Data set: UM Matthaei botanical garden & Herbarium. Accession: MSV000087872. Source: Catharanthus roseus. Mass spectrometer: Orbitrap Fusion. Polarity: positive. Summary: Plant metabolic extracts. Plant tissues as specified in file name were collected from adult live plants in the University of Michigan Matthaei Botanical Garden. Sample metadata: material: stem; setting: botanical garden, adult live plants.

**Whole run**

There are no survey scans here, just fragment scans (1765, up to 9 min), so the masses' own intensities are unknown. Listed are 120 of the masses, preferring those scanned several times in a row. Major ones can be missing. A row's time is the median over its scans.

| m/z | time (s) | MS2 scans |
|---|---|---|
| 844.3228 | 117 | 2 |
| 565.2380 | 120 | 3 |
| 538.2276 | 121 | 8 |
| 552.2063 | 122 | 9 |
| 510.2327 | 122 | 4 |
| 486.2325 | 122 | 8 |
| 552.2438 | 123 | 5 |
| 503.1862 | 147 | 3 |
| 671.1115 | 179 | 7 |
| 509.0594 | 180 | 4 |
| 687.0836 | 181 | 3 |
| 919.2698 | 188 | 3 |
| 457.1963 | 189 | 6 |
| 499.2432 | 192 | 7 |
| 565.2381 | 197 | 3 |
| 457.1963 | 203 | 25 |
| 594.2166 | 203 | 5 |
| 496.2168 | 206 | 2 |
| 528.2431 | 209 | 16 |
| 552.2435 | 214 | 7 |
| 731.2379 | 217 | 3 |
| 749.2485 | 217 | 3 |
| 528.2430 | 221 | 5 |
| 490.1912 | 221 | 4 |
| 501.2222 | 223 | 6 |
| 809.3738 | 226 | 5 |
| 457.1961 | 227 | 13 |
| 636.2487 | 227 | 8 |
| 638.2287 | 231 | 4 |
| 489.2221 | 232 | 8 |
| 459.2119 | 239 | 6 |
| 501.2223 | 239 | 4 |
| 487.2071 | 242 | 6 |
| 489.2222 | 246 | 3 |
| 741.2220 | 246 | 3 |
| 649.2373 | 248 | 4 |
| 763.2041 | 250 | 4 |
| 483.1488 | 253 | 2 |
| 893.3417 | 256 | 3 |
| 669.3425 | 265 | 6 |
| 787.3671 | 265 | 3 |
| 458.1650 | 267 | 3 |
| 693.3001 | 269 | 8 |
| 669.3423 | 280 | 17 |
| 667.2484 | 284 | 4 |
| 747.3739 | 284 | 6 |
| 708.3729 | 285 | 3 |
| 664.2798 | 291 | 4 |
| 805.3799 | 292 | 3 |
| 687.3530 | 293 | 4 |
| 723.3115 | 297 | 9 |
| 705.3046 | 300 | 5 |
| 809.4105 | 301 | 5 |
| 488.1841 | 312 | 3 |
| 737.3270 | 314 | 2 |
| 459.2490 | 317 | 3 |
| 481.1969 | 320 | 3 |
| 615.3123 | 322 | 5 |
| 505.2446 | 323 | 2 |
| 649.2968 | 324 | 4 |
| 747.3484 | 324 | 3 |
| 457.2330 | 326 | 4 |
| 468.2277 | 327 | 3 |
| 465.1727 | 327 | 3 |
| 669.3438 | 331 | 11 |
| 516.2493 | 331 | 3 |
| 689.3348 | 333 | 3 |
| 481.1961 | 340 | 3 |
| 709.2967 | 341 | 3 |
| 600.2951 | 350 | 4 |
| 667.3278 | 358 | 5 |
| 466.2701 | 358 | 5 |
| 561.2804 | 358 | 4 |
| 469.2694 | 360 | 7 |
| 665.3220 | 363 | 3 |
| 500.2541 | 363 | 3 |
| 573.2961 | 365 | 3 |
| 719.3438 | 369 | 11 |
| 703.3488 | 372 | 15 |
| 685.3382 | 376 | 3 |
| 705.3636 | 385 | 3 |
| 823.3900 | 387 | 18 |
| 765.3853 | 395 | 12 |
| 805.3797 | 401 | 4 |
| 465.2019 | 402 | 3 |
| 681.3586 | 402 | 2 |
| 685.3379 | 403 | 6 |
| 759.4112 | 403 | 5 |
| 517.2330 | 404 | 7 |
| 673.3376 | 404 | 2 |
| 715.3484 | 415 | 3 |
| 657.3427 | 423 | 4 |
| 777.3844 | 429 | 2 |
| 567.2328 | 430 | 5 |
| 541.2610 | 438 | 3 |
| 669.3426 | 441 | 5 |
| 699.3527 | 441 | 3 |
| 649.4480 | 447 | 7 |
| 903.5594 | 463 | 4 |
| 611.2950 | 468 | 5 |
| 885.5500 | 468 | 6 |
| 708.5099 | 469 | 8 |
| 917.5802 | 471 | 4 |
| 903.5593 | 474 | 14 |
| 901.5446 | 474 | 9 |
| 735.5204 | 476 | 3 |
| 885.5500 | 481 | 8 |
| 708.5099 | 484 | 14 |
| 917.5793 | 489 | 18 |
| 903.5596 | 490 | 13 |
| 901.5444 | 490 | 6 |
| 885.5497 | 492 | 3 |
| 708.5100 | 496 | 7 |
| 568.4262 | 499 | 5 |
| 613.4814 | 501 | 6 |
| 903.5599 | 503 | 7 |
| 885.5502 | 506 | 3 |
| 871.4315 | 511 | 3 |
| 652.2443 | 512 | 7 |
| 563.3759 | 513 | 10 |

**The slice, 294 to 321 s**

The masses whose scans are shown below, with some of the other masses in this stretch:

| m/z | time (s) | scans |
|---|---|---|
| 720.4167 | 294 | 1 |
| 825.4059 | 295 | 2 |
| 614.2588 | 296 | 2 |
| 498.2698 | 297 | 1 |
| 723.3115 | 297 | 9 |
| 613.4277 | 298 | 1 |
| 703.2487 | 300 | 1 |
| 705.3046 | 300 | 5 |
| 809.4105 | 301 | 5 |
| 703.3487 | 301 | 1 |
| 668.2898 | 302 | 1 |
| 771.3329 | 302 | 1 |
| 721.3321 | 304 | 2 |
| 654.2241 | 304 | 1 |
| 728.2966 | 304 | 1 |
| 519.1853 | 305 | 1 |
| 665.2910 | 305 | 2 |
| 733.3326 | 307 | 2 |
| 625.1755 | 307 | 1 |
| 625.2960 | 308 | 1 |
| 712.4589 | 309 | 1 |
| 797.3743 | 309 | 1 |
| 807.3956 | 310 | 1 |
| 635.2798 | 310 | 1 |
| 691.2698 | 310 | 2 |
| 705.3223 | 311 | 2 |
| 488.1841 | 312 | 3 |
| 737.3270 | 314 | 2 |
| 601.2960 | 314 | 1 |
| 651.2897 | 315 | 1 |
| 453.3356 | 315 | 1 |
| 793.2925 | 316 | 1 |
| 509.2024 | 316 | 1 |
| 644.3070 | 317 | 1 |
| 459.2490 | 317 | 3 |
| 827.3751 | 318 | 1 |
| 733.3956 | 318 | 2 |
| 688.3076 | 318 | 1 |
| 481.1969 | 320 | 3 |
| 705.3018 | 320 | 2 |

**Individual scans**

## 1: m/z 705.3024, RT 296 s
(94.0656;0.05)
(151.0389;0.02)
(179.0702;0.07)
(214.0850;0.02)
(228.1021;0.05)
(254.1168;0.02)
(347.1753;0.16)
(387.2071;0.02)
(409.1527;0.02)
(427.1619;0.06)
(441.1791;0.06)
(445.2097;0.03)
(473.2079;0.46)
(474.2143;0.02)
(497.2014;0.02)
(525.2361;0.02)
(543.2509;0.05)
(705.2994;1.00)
Losses from the precursor: C6H10O5 to 543.2509. Low-mass fragments fit 94.0656 C6H8N+. Tentative formulas, best first: C39H49N2O6S2+ 0.38. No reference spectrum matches.

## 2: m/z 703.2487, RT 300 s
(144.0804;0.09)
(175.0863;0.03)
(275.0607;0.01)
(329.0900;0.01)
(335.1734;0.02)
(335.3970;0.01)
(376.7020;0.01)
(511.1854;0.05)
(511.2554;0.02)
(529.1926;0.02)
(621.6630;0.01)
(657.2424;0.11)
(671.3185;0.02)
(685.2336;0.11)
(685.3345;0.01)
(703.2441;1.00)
Losses from the precursor: CH2O2 to 657.2424. Low-mass fragments fit 144.0804 C10H10N+. No confident formula. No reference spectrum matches.

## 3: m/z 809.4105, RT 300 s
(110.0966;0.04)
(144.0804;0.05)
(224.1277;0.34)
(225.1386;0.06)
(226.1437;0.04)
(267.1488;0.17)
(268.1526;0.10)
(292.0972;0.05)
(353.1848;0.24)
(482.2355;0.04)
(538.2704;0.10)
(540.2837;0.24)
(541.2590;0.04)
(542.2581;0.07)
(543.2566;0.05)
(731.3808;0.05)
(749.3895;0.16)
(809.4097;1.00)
Ion C46H57N4O9+, likely [M+H]+ of C46H56N4O9; structure open. Confidence 0.82. Class: Vinca alkaloids.
Fragment ions:
  m/z 809.4097 precursor
  m/z 749.3895 C44H53N4O7+ (C2H4O2 lost)
  m/z 731.3808 C44H51N4O6+ (C2H6O3 lost)
  m/z 543.2566 C30H39O9+
  m/z 542.2581 C36H34N2O3+•
  m/z 538.2704 C33H36N3O4+
  m/z 353.1848 C21H25N2O3+
  m/z 292.0972 C18H14NO3+
  m/z 267.1488 C17H19N2O+
  m/z 226.1437 C12H20NO3+
  m/z 225.1386 C15H17N2+
  m/z 224.1277 C12H18NO3+
  m/z 144.0804 C10H10N+
  m/z 110.0966 C7H12N+
Possible structures for C46H56N4O9 [M+H]+ (probability):
  Leurosine, CCC12CN3CCc4c([nH]c5ccccc45)C(C(=O)OC)(c4cc5c(cc4OC)N(C)C4C(O)(C(=O)OC)C(OC(C)=O)C6(CC)C=CCN7CCC54C76)CC(C3)C1O2 0.18
  CCC1(O)CN2CCC34C(=Nc5ccccc53)C(C(=O)OC)(c3cc5c(cc3OC)N(C)C3C(O)(C(=O)OC)C(OC(C)=O)C6(CC)C=CCN7CCC53C76)CC(C2)C14 0.07
  CCC1=CC2CC(C(=O)OC)(c3cc4c(cc3OC)N(C)C3C(O)(C(=O)OC)C(OC(C)=O)C5(CC)C=CCN6CCC43C65)c3[nH]c4ccccc4c3CCN(C1)C2O 0.07
  CCC12CC3CN(CCc4c([nH]c5ccccc45)C(C(=O)OC)(c4cc5c(cc4OC)N(C)C4C(O)(C(=O)OC)C(OC(C)=O)C6(CC)C=CCN7CCC54C76)C3)C1O2 0.05
  CCC1CN2CCc3c([nH]c4ccccc34)C(C(=O)OC)(c3cc4c(cc3OC)N(C)C3C(O)(C(=O)OC)C(OC(C)=O)C5(CC)C=CCN6CCC43C65)CC(C2)C1=O 0.04
  none of these 0.59

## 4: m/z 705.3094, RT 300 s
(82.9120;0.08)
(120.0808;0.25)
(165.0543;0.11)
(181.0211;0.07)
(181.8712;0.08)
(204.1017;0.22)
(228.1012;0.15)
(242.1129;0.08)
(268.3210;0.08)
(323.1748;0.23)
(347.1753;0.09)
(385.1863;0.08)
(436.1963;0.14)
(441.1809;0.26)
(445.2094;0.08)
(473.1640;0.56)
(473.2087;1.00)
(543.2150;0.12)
Low-mass fragments fit 120.0808 C8H10N+. Often a marker: 120.0808 (phenylalanine immonium); isomers are possible. No confident formula. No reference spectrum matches.

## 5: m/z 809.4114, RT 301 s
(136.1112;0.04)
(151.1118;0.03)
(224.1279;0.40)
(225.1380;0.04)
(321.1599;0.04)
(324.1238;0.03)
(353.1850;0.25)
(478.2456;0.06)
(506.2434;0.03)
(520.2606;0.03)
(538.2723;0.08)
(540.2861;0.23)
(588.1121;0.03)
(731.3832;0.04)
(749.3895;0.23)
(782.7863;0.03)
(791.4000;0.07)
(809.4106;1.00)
Ion C46H57N4O9+, likely [M+H]+ of C46H56N4O9; structure open. Confidence 0.98.
Fragment ions:
  m/z 809.4106 precursor
  m/z 791.4000 C46H55N4O8+ (H2O lost)
  m/z 749.3895 C44H53N4O7+ (C2H4O2 lost)
  m/z 731.3832 C44H51N4O6+ (C2H6O3 lost)
  m/z 540.2861 C33H38N3O4+
  m/z 520.2606 C33H34N3O3+
  m/z 506.2434 C32H32N3O3+
  m/z 478.2456 C25H36NO8+
  m/z 353.1850 C21H25N2O3+
  m/z 324.1238 C19H18NO4+
  m/z 321.1599 C20H21N2O2+
  m/z 225.1380 C15H17N2+
  m/z 224.1279 C12H18NO3+
  m/z 151.1118 C10H15O+

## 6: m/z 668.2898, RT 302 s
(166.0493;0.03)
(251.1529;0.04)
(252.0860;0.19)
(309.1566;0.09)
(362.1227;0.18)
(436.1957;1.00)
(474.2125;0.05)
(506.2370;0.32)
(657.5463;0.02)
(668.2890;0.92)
Losses from the precursor: C6H10O5 to 506.2370. Tentative formulas, best first: C32H46NO14+ 0.38. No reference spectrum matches.

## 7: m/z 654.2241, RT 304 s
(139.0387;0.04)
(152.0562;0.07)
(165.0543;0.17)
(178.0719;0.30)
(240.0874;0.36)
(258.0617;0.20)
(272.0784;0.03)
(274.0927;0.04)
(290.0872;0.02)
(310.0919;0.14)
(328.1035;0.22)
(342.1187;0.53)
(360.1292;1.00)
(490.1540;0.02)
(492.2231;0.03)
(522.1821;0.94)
Best ion formula, uncertain: C26H40NO18+. Confidence 0.51.
Fragment ions:
  m/z 522.1821 C21H32NO14+ (C5H8O4 lost)
  m/z 360.1292 C15H22NO9+
  m/z 342.1187 C15H20NO8+
  m/z 328.1035 C14H18NO8+
  m/z 310.0919 C14H16NO7+
  m/z 274.0927 C11H16NO7+
  m/z 258.0617 C10H12NO7+
  m/z 240.0874 C11H14NO5+
  m/z 178.0719 C6H12NO5+
  m/z 165.0543 C9H9O3+
  m/z 152.0562 C4H10NO5+

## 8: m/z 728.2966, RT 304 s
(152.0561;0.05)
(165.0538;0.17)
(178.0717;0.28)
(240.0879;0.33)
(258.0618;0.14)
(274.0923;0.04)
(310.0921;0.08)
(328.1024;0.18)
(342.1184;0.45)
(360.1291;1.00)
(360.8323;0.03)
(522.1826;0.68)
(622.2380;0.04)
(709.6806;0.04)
Tentative formulas, best first: C30H50NO19+ 0.88. The first would be C30H46O19 as [M+NH4]+. Under C30H50NO19+: fragments: 622.2380 C26H40NO16+, 522.1826 C21H32NO14+, 360.1291 C15H22NO9+, 342.1184 C15H20NO8+, 328.1024 C14H18NO8+, 310.0921 C14H16NO7+, 274.0923 C11H16NO7+, 258.0618 C10H12NO7+, 240.0879 C11H14NO5+, 178.0717 C6H12NO5+, 165.0538 C9H9O3+, 152.0561 C4H10NO5+. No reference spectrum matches.

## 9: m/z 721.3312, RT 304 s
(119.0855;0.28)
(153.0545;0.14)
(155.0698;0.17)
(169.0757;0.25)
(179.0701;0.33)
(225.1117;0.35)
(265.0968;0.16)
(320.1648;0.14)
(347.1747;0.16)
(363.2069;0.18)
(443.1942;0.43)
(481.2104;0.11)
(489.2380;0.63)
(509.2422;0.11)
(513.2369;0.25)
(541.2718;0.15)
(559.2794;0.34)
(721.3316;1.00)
Losses from the precursor: C6H10O5 to 559.2794. Low-mass fragments fit 119.0855 C9H11+. No confident formula. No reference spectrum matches.

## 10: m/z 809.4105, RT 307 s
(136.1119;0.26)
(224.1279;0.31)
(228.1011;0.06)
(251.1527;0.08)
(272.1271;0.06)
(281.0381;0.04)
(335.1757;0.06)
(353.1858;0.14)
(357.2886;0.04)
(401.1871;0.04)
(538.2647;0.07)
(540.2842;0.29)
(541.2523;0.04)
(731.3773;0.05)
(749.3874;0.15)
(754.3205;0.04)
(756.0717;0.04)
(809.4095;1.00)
Ion C46H57N4O9+, likely [M+H]+ of C46H56N4O9; structure open. Confidence 0.79.
Fragment ions:
  m/z 809.4095 precursor
  m/z 541.2523 C29H37N2O8+
  m/z 540.2842 C33H38N3O4+
  m/z 401.1871 C25H25N2O3+
  m/z 357.2886 C23H37N2O+
  m/z 353.1858 C21H25N2O3+
  m/z 335.1757 C21H23N2O2+
  m/z 251.1527 C14H21NO3+•
  m/z 224.1279 C12H18NO3+
  m/z 136.1119 C9H14N+
Possible structures for C46H56N4O9 [M+H]+ (probability):
  Leurosine, CCC12CN3CCc4c([nH]c5ccccc45)C(C(=O)OC)(c4cc5c(cc4OC)N(C)C4C(O)(C(=O)OC)C(OC(C)=O)C6(CC)C=CCN7CCC54C76)CC(C3)C1O2 0.27
  Catharanthamine, CCC12CC3CN(CCc4c([nH]c5ccccc45)C(C(=O)OC)(c4cc5c(cc4OC)N(C)C4C(O)(C(=O)OC)C(OC(C)=O)C6(CC)C=CCN7CCC54C76)C3O1)C2 0.08
  CCC1=CC2CC(C(=O)OC)(c3cc4c(cc3OC)N(C)C3C(O)(C(=O)OC)C(OC(C)=O)C5(CC)C=CCN6CCC43C65)c3[nH]c4ccccc4c3CCN(C1)C2O 0.06
  CCC1(O)CN2CCC34C(=Nc5ccccc53)C(C(=O)OC)(c3cc5c(cc3OC)N(C)C3C(O)(C(=O)OC)C(OC(C)=O)C6(CC)C=CCN7CCC53C76)CC(C2)C14 0.04
  none of these 0.55

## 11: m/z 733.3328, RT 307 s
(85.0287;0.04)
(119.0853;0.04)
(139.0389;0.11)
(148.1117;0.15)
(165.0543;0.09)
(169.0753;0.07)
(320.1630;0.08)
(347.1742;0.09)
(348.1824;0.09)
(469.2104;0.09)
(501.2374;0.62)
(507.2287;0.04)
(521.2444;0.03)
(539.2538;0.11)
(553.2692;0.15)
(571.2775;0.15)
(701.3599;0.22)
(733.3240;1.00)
Losses from the precursor: C6H12O6 to 553.2692. Low-mass fragments fit 148.1117 C10H14N+, 119.0853 C9H11+, 85.0287 C4H5O2+. Tentative formulas, best first: C41H53N2O6S2+ 0.26. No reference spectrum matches.

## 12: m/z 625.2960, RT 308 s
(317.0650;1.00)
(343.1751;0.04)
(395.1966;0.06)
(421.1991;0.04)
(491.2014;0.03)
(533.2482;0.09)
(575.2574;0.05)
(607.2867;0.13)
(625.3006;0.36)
Best formula C37H43F3O3S as [M+H]+; not identified further.
Fragment ions:
  m/z 625.3006 precursor
  m/z 607.2867 C37H42F3O2S+ (H2O lost)
  m/z 575.2574 C36H38F3OS+
  m/z 533.2482 C34H36F3S+ (C3H8O3 lost)
  m/z 395.1966 C26H26F3+

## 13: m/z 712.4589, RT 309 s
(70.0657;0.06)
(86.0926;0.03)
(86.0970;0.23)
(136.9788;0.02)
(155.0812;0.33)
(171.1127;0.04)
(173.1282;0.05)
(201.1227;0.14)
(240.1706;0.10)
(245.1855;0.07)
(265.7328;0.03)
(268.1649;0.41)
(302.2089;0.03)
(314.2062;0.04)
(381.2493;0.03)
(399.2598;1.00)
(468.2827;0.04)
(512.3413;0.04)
Low-mass fragments fit 86.0970 C5H12N+, 70.0657 C4H8N+. Often a marker: 86.0970 (leucine or isoleucine immonium); isomers are possible. No confident formula. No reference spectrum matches.

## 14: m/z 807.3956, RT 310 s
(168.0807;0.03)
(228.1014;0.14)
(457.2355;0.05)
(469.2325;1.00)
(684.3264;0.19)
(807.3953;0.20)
Ion C46H55N4O9+, likely [M+H]+ of C46H54N4O9; structure open. Confidence 0.94.
Fragment ions:
  m/z 807.3953 precursor
  m/z 684.3264 C39H46N3O8+ (C7H9NO lost)
  m/z 469.2325 C26H33N2O6+
  m/z 228.1014 C14H14NO2+
Possible structures for C46H54N4O9 [M+H]+ (probability):
  CCC1=CC2CC(C(=O)OC)(c3cc4c(cc3OC)N(C)C3C(O)(C(=O)OC)C(OC(C)=O)C5(CC)C=CCN6CCC43C65)c3[nH]c4ccccc4c3CCN(C1)C2=O 0.27
  CCC12CN3CCc4c5n(c6ccccc46)C(C(=O)OC)(c4cc6c(cc4OC)N(C)C4C(O)(C(=O)OC)C(OC(C)=O)C7(CC)C=CCN8CCC64C87)CC(C53)C1O2 0.09
  none of these 0.64

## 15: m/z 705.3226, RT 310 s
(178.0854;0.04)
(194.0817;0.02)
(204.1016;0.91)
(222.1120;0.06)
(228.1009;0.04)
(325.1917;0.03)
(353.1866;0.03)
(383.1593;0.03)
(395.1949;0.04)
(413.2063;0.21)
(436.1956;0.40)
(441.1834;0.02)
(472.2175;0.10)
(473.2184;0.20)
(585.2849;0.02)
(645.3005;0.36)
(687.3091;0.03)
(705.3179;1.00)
Losses from the precursor: C2H4O2 to 645.3005. Tentative formulas, best first: C35H49N2O13+ 0.57. The first would be C35H48N2O13 as [M+H]+. Under C35H49N2O13+: fragments: 645.3005 C33H45N2O11+, 473.2184 C26H33O8+, 472.2175 C22H34NO10+, 436.1956 C22H30NO8+, 413.2063 C23H29N2O5+, 228.1009 C14H14NO2+, 222.1120 C12H16NO3+, 204.1016 C12H14NO2+. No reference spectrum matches.

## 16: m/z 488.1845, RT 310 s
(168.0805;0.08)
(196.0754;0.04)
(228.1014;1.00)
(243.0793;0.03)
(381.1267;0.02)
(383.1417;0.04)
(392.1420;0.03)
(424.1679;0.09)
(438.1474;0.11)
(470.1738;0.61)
Losses from the precursor: H2O to 470.1738. Tentative formulas, best first: C24H30N3O6S+ 0.17. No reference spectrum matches.

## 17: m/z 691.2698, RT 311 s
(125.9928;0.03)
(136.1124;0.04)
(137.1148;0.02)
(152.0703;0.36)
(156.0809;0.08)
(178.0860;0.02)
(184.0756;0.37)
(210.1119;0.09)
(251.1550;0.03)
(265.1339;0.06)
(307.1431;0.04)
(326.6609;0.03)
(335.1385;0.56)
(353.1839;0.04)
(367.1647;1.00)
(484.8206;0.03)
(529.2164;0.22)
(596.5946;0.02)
Losses from the precursor: C6H10O5 to 529.2164, C12H20O10 to 367.1647. Low-mass fragments fit 156.0809 C11H10N+. No confident formula. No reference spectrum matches.

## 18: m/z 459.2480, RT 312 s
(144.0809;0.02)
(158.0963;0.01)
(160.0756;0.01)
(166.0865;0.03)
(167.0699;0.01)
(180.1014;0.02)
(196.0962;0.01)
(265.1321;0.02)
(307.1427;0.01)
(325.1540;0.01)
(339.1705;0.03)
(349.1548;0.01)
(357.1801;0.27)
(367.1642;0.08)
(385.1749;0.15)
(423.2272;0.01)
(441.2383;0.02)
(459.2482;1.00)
Best ion formula, uncertain: C25H35N2O6+. Confidence 0.51.
Fragment ions:
  m/z 459.2482 precursor
  m/z 441.2383 C25H33N2O5+ (H2O lost)
  m/z 423.2272 C25H31N2O4+ (2 H2O lost)
  m/z 385.1749 C21H25N2O5+ (C4H10O lost)
  m/z 357.1801 C20H25N2O4+ (C5H10O2 lost)
  m/z 339.1705 C20H23N2O3+ (C5H12O3 lost)
  m/z 325.1540 C19H21N2O3+ (C6H14O3 lost)
  m/z 196.0962 C10H14NO3+
  m/z 180.1014 C10H14NO2+
  m/z 167.0699 C9H11O3+
  m/z 166.0865 C9H12NO2+
  m/z 160.0756 C10H10NO+
  m/z 158.0963 C11H12N+
  m/z 144.0809 C10H10N+

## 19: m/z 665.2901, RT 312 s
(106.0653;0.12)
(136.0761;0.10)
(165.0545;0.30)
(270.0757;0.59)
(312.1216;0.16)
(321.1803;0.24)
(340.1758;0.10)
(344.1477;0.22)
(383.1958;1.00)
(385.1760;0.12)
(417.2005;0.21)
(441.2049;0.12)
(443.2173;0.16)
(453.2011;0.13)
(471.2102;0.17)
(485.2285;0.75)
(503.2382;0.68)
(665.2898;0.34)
Losses from the precursor: C6H10O5 to 503.2382, C6H12O6 to 485.2285. Low-mass fragments fit 136.0761 C8H10NO+, 106.0653 C7H8N+. No confident formula. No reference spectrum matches.

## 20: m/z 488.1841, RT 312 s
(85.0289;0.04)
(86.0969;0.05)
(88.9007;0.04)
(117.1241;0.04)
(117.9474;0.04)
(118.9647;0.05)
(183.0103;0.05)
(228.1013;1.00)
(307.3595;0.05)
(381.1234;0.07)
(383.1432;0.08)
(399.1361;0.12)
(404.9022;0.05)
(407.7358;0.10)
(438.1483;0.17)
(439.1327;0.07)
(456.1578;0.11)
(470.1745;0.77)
Losses from the precursor: H2O to 470.1745, CH4O to 456.1578. Low-mass fragments fit 86.0969 C5H12N+. Tentative formulas, best first: C24H30N3O6S+ 0.48. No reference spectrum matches.

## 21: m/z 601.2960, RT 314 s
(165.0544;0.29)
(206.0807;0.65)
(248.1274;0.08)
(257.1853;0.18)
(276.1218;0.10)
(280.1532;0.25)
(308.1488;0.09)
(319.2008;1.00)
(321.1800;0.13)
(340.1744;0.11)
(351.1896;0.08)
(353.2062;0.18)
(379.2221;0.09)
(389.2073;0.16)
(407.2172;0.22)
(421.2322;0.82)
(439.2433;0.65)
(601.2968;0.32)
Losses from the precursor: C6H10O5 to 439.2433, C6H12O6 to 421.2322. Tentative formulas, best first: C28H45N2O12+ 0.21. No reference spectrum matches.

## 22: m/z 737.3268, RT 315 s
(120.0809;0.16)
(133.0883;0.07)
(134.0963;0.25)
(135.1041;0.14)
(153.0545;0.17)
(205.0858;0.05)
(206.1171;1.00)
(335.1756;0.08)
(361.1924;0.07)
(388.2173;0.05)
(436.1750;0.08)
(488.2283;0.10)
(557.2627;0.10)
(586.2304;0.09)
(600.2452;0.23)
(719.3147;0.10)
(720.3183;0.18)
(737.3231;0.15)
Losses from the precursor: C6H12O6 to 557.2627. Low-mass fragments fit 134.0963 C9H12N+, 120.0809 C8H10N+. Often a marker: 120.0809 (phenylalanine immonium); isomers are possible. Tentative formulas, best first: C39H49N2O12+ 0.48; C37H50N2NaO12+ 0.43. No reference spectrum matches.

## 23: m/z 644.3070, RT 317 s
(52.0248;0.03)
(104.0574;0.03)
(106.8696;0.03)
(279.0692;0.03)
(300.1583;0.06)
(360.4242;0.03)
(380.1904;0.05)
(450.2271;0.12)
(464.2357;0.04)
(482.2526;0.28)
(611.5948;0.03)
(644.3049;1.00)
Losses from the precursor: C6H10O5 to 482.2526. Tentative formulas, best first: C34H46NO11+ 0.31. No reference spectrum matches.

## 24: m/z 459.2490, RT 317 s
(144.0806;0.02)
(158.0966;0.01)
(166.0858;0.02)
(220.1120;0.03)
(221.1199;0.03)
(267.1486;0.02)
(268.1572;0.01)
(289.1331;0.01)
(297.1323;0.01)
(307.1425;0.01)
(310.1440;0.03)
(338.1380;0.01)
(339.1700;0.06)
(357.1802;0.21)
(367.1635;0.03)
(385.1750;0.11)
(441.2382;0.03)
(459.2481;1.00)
Best ion formula, uncertain: C25H35N2O6+. Confidence 0.51.
Fragment ions:
  m/z 459.2481 precursor
  m/z 441.2382 C25H33N2O5+ (H2O lost)
  m/z 385.1750 C21H25N2O5+ (C4H10O lost)
  m/z 357.1802 C20H25N2O4+ (C5H10O2 lost)
  m/z 339.1700 C20H23N2O3+ (C5H12O3 lost)
  m/z 310.1440 C19H20NO3+ (C6H15NO3 lost)
  m/z 297.1323 C15H21O6+ (C10H14N2 lost)
  m/z 267.1486 C17H19N2O+ (C8H16O5 lost)
  m/z 221.1199 C16H15N+•
  m/z 220.1120 C16H14N+
  m/z 166.0858 C9H12NO2+
  m/z 158.0966 C11H12N+
  m/z 144.0806 C10H10N+

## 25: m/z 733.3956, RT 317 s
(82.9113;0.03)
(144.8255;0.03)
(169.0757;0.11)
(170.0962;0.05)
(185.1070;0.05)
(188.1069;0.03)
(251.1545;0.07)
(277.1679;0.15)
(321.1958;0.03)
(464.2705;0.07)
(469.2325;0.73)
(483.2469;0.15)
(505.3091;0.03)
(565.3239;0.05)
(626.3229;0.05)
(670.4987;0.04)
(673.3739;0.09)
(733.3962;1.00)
Ion C44H53N4O6+, likely [M+H]+ of C44H52N4O6; structure open. Confidence 0.93.
Fragment ions:
  m/z 733.3962 precursor
  m/z 673.3739 C42H49N4O4+ (C2H4O2 lost)
  m/z 626.3229 C37H44N3O6+ (C7H9N lost)
  m/z 565.3239 C40H41N2O+ (C4H12N2O5 lost)
  m/z 483.2469 C27H35N2O6+
  m/z 469.2325 C26H33N2O6+
  m/z 464.2705 C31H34N3O+
  m/z 321.1958 C21H25N2O+
  m/z 277.1679 C16H23NO3+•
  m/z 251.1545 C17H19N2+
  m/z 185.1070 C12H13N2+
  m/z 170.0962 C12H12N+
  m/z 169.0757 C11H9N2+

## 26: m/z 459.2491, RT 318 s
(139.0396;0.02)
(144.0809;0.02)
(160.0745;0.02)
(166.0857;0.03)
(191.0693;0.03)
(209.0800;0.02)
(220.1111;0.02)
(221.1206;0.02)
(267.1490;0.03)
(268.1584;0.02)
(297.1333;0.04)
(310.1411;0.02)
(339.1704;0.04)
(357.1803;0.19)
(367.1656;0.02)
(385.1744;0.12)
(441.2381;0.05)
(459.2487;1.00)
Best ion formula, uncertain: C25H35N2O6+. Confidence 0.51.
Fragment ions:
  m/z 459.2487 precursor
  m/z 441.2381 C25H33N2O5+ (H2O lost)
  m/z 385.1744 C21H25N2O5+ (C4H10O lost)
  m/z 357.1803 C20H25N2O4+ (C5H10O2 lost)
  m/z 339.1704 C20H23N2O3+ (C5H12O3 lost)
  m/z 297.1333 C15H21O6+ (C10H14N2 lost)
  m/z 267.1490 C17H19N2O+ (C8H16O5 lost)
  m/z 209.0800 C11H13O4+
  m/z 166.0857 C9H12NO2+
  m/z 144.0809 C10H10N+
  m/z 139.0396 C7H7O3+

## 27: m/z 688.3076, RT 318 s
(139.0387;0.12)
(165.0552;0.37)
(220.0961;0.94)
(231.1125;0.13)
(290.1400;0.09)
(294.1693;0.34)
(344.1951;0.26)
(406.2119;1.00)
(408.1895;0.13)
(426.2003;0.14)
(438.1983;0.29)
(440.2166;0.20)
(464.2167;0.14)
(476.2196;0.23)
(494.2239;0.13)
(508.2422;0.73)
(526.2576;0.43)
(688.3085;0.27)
Losses from the precursor: C6H10O5 to 526.2576, C6H12O6 to 508.2422. No confident formula. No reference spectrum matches.

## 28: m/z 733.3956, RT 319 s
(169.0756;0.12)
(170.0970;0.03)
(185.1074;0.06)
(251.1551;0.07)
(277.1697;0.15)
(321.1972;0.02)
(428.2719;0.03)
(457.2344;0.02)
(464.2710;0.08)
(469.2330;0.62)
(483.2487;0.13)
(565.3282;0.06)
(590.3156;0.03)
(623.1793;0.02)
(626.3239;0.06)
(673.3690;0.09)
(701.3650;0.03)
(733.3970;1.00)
Ion C44H53N4O6+, likely [M+H]+ of C44H52N4O6; structure open. Confidence 0.94.
Fragment ions:
  m/z 733.3970 precursor
  m/z 590.3156 C41H40N3O+
  m/z 565.3282 C33H45N2O6+ (C11H8N2 lost)
  m/z 483.2487 C27H35N2O6+
  m/z 469.2330 C26H33N2O6+
  m/z 464.2710 C31H34N3O+
  m/z 277.1697 C19H21N2+
  m/z 251.1551 C17H19N2+
  m/z 185.1074 C12H13N2+
  m/z 170.0970 C12H12N+
  m/z 169.0756 C11H9N2+

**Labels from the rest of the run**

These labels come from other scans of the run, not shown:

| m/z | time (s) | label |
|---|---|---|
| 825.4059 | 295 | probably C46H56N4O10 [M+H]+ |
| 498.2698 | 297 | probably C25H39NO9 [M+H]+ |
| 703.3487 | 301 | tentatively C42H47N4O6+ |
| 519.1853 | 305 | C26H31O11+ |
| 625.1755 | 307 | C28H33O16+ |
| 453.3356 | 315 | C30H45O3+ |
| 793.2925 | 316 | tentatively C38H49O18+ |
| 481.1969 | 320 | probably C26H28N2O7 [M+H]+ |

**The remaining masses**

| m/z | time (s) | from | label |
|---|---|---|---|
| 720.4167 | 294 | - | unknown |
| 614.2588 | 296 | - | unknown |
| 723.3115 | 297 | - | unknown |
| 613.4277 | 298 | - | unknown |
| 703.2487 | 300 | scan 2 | unknown |
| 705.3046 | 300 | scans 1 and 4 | unknown |
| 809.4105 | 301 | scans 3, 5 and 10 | probably C46H56N4O9 [M+H]+ |
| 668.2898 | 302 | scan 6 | unknown |
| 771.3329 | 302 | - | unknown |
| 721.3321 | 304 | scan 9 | unknown |
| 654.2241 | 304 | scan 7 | tentatively C26H40NO18+ |
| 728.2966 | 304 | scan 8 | unknown |
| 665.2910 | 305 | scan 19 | unknown |
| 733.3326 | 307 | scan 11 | unknown |
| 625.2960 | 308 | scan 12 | probably C37H43F3O3S [M+H]+ |
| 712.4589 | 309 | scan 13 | unknown |
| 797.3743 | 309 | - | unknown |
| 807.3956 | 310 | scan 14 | probably C46H54N4O9 [M+H]+ |
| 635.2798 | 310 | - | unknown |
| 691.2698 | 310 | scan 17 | unknown |
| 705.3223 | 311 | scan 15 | unknown |
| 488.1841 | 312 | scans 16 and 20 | unknown |
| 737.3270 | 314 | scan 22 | unknown |
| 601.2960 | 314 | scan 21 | unknown |
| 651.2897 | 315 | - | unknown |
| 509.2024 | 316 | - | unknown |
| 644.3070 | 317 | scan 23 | unknown |
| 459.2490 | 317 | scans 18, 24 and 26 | tentatively C25H35N2O6+ |
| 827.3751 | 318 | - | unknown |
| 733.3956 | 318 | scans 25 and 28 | probably C44H52N4O6 [M+H]+ |
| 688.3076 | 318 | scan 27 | unknown |
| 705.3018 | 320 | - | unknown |